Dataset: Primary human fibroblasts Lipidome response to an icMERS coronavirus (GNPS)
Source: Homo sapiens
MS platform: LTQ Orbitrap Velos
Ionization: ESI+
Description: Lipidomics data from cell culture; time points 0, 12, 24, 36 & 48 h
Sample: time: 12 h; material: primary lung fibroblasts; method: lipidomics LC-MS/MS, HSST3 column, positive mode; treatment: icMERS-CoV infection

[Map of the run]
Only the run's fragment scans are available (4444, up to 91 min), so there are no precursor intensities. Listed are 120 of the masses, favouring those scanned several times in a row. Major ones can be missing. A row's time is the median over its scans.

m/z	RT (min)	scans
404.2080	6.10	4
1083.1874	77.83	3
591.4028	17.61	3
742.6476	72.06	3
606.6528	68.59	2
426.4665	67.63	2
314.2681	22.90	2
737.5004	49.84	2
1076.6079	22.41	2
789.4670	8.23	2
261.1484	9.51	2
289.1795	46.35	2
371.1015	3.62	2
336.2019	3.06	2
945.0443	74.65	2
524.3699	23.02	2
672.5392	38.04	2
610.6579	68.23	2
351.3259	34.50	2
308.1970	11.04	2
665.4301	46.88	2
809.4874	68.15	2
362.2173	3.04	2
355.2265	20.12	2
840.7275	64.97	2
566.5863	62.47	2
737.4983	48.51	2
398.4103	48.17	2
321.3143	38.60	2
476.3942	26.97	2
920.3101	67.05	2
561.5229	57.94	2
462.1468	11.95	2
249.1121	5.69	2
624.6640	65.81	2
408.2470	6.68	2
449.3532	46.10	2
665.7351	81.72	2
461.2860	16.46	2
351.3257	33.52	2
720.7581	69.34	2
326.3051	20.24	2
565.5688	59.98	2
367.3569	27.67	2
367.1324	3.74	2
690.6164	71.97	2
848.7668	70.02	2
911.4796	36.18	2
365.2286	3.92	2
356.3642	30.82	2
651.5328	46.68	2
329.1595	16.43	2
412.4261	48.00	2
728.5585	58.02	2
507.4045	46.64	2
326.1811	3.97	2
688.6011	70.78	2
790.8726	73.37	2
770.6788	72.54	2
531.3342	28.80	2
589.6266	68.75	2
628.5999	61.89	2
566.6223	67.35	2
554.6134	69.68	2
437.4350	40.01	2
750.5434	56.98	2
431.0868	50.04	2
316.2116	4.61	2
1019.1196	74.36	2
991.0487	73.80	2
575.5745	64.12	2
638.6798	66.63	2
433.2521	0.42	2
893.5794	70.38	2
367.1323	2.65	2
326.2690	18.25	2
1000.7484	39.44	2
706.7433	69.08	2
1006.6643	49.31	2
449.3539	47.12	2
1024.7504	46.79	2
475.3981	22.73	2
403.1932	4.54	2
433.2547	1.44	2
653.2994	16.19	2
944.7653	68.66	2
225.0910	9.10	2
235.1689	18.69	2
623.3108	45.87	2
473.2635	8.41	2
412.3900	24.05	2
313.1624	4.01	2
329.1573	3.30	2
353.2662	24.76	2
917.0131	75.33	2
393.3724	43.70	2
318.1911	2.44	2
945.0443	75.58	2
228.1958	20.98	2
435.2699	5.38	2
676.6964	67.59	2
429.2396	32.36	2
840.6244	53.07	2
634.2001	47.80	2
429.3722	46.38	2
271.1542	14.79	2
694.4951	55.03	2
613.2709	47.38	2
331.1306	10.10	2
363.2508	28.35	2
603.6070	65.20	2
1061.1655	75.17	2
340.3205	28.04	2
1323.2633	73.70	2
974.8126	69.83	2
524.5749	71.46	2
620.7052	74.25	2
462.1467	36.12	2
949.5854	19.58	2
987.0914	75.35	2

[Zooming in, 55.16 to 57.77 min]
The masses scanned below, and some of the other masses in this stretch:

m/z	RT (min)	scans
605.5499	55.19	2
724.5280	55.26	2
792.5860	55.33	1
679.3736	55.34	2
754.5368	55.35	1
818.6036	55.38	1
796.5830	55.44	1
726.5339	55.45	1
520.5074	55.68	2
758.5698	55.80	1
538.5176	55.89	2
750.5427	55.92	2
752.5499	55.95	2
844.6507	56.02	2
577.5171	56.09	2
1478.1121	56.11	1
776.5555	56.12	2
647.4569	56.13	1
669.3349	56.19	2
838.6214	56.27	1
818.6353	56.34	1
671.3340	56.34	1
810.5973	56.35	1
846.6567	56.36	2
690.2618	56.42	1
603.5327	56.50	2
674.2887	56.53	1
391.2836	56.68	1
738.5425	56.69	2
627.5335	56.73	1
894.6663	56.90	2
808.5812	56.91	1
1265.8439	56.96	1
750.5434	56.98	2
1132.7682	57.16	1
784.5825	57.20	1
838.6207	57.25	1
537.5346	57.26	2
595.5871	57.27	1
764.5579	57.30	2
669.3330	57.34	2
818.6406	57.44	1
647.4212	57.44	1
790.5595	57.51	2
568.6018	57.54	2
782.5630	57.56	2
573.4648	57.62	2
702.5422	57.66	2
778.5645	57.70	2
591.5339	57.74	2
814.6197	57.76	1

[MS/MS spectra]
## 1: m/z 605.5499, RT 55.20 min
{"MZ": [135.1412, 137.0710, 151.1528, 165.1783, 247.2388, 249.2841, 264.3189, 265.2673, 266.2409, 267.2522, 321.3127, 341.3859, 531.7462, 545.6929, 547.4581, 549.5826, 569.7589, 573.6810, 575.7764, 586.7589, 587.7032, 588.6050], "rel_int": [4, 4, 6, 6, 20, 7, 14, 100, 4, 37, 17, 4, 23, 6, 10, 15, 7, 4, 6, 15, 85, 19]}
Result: Ion formula probably C39H73O4+.

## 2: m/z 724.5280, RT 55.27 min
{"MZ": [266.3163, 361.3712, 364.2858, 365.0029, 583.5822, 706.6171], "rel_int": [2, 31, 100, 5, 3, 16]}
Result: The ion is C41H75NO7P+. A better scan would help confirm this.
Peak assignments: 364.2858 C22H38NO3+

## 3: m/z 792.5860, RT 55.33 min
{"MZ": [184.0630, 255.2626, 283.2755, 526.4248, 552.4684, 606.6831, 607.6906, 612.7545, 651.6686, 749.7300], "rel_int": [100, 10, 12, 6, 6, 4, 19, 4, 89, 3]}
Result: Ion formula probably C46H83NO7P+. A better scan would help confirm this. Much of the strong signal is not assigned to this ion.

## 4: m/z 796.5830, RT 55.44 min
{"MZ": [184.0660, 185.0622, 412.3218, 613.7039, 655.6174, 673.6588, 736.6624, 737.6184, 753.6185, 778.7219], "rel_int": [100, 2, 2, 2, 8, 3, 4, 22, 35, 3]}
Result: The ion is C45H83NO8P+. A better scan would help confirm this.

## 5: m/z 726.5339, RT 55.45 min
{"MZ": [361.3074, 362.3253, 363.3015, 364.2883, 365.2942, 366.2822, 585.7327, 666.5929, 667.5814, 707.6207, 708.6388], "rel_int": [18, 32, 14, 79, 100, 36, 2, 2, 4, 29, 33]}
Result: Candidate ion formulas, none certain: C41H78NO5P2+ 0.12. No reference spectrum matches.

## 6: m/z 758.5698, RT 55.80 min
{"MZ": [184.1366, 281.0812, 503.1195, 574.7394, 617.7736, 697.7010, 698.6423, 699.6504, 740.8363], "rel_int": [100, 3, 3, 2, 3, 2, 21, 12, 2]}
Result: Ion formula probably C42H81NO8P+.

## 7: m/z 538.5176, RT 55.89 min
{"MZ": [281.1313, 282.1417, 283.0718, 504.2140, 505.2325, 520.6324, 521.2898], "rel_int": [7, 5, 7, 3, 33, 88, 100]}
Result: Ion formula probably C34H68NO3+. A better scan would help confirm this. Much of the strong signal is not assigned to this ion.

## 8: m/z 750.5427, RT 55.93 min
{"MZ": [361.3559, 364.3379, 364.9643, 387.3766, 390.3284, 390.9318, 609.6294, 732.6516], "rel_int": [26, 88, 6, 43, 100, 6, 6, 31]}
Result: The ion is C43H77NO7P+. A better scan would help confirm this.

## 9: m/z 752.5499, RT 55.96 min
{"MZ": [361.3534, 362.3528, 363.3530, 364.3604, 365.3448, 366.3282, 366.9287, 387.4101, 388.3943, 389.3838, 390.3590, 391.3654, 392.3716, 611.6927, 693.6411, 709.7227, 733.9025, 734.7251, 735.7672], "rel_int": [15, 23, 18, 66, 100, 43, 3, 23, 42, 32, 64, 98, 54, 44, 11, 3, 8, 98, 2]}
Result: Ion formula probably C43H77NO7P+. What was isolated is the M+2 isotope of that ion.

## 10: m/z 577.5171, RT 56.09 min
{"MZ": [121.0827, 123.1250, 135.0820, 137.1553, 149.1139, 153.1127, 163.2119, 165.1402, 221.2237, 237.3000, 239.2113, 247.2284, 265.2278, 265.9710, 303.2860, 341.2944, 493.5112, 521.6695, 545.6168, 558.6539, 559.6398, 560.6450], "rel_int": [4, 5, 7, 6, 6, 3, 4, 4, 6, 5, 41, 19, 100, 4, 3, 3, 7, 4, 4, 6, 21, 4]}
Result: The ion is C37H69O4+. A better scan would help confirm this.

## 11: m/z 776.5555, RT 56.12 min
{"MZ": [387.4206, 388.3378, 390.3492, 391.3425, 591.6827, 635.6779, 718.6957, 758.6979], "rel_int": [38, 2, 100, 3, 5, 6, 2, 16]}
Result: Likely the lipid PE 40:5 (C45H80NO8P, [M+H-H2O]+).

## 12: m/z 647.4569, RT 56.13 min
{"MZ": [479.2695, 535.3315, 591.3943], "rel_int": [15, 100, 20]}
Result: [M+H]+ of C42H63O3P; probably Irgafos 168, CC(C)(C)c1ccc(OP(Oc2ccc(C(C)(C)C)cc2C(C)(C)C)Oc2ccc(C(C)(C)C)cc2C(C)(C)C)c(C(C)(C)C)c1 or a near isomer. Class: Benzene and substituted derivatives.
Peak assignments: 479.2695 C30H40O3P+ loss of C12H24; 535.3315 C34H48O3P+ loss of C8H16; 591.3943 C38H56O3P+ loss of C4H8
Possible structures for C42H63O3P [M+H]+ (probability): Irgafos 168, CC(C)(C)c1ccc(OP(Oc2ccc(C(C)(C)C)cc2C(C)(C)C)Oc2ccc(C(C)(C)C)cc2C(C)(C)C)c(C(C)(C)C)c1 0.41; not listed 0.59

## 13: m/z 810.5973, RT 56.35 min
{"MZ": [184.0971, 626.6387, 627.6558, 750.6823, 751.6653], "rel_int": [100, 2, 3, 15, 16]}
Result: Likely formula C46H84NO8P ([M+H]+, ion C46H85NO8P+). A better scan would help confirm this.
Peak assignments: 184.0971 C9H14NO3+

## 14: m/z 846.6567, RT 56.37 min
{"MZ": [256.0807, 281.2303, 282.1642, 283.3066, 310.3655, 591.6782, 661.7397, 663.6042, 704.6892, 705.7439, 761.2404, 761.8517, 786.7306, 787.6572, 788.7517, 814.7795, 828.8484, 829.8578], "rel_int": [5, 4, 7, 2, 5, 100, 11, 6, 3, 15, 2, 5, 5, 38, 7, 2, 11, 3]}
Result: Ion formula probably C54H88NO6+. A better scan would help confirm this. Much of the strong signal is not assigned to this ion.

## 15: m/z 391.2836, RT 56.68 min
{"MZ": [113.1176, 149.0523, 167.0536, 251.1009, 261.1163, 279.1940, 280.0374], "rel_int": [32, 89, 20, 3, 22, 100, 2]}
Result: Reads as siloxane background ion. A better scan would help confirm this.

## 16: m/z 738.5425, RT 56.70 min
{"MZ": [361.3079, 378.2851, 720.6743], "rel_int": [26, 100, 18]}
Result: Ion formula probably C42H77NO7P+.

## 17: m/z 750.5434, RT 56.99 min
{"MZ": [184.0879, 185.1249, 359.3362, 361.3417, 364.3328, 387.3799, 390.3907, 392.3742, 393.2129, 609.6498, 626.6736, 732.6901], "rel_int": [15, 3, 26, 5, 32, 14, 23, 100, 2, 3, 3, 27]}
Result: Ion formula probably C43H77NO7P+. A better scan would help confirm this. Much of the strong signal is not assigned to this ion.

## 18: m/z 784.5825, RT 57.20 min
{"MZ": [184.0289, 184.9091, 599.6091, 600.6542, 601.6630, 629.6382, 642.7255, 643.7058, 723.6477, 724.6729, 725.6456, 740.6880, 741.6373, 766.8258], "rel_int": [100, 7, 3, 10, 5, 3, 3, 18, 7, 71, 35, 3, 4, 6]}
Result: Ion formula probably C44H83NO8P+. A better scan would help confirm this. Much of the strong signal is not assigned to this ion.

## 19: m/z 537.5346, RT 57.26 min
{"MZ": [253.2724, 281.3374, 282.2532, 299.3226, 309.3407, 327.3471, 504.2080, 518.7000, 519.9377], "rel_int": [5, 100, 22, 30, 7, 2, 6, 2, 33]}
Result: The ion is C34H69N2O2+. A better scan would help confirm this. Much of the strong signal is not assigned to this ion.

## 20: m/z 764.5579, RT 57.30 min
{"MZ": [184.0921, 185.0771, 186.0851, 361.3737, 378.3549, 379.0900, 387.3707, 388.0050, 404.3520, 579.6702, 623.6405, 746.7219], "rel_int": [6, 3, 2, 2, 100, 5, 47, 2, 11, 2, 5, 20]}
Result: The ion is C44H79NO7P+. A better scan would help confirm this. Much of the strong signal is not assigned to this ion.

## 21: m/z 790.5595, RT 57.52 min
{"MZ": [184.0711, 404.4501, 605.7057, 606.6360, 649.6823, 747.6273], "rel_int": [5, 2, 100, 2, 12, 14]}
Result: Ion formula probably C42H81NO10P+. Much of the strong signal is not assigned to this ion.

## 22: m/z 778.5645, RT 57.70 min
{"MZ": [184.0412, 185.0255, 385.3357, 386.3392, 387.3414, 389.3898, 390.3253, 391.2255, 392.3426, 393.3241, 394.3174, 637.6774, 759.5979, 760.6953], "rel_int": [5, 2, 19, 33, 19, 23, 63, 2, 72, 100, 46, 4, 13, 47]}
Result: Ion formula probably C45H79NO7P+. What was isolated is the M+2 isotope of that ion.

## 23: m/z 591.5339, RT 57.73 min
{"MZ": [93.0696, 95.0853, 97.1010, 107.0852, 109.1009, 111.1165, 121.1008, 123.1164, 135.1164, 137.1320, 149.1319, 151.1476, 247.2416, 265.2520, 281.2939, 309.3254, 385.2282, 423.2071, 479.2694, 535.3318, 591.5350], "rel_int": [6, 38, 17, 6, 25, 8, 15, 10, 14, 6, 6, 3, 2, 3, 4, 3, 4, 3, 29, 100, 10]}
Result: Ion formula probably C38H71O4+. Much of the strong signal is not assigned to this ion.

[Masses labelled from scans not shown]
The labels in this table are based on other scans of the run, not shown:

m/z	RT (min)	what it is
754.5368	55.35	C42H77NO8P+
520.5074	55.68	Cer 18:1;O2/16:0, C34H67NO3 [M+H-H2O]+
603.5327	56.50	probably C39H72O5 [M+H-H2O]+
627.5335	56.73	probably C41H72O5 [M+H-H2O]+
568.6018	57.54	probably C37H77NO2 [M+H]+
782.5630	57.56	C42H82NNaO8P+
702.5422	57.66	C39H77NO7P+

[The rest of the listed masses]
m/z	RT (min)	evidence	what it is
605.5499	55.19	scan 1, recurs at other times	tentatively C39H73O4+ (perhaps background, or a peak's tail)
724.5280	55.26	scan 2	probably C41H75NO7P+
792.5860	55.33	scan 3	tentatively C46H83NO7P+ (the spectrum may be mixed)
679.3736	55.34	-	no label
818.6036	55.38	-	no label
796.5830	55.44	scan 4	probably C45H83NO8P+
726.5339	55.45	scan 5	no label
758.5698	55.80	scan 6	tentatively C42H81NO8P+
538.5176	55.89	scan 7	tentatively C34H68NO3+ (the spectrum may be mixed)
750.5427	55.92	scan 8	probably C43H77NO7P+
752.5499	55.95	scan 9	perhaps an isotope peak of C43H77NO7P+
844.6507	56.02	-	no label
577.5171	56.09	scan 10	probably C37H69O4+
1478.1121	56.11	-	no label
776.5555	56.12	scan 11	likely PE 40:5, C45H80NO8P [M+H-H2O]+
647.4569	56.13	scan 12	likely Irgafos 168 or an isomer, C42H63O3P [M+H]+, usually a lab contaminant
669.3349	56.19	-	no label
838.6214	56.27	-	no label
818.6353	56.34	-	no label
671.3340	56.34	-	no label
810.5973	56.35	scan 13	probably C46H84NO8P [M+H]+
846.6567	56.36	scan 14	tentatively C54H88NO6+ (the spectrum may be mixed)
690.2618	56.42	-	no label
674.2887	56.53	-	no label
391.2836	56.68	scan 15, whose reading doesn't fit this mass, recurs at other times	no label (perhaps background, or a peak's tail)
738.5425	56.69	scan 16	tentatively C42H77NO7P+
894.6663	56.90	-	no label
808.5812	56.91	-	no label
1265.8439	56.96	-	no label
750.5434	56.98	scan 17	tentatively C43H77NO7P+ (the spectrum may be mixed)
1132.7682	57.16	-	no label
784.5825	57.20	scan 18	tentatively C44H83NO8P+ (the spectrum may be mixed)
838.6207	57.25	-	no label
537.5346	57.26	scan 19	probably C34H69N2O2+ (the spectrum may be mixed)
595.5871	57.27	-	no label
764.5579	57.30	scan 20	probably C44H79NO7P+ (the spectrum may be mixed)
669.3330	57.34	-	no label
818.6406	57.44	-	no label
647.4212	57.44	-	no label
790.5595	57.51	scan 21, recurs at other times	tentatively C42H81NO10P+ (the spectrum may be mixed) (perhaps background, or a peak's tail)
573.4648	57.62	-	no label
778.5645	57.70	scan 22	perhaps an isotope peak of C45H79NO7P+
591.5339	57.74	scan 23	tentatively C38H71O4+ (the spectrum may be mixed)
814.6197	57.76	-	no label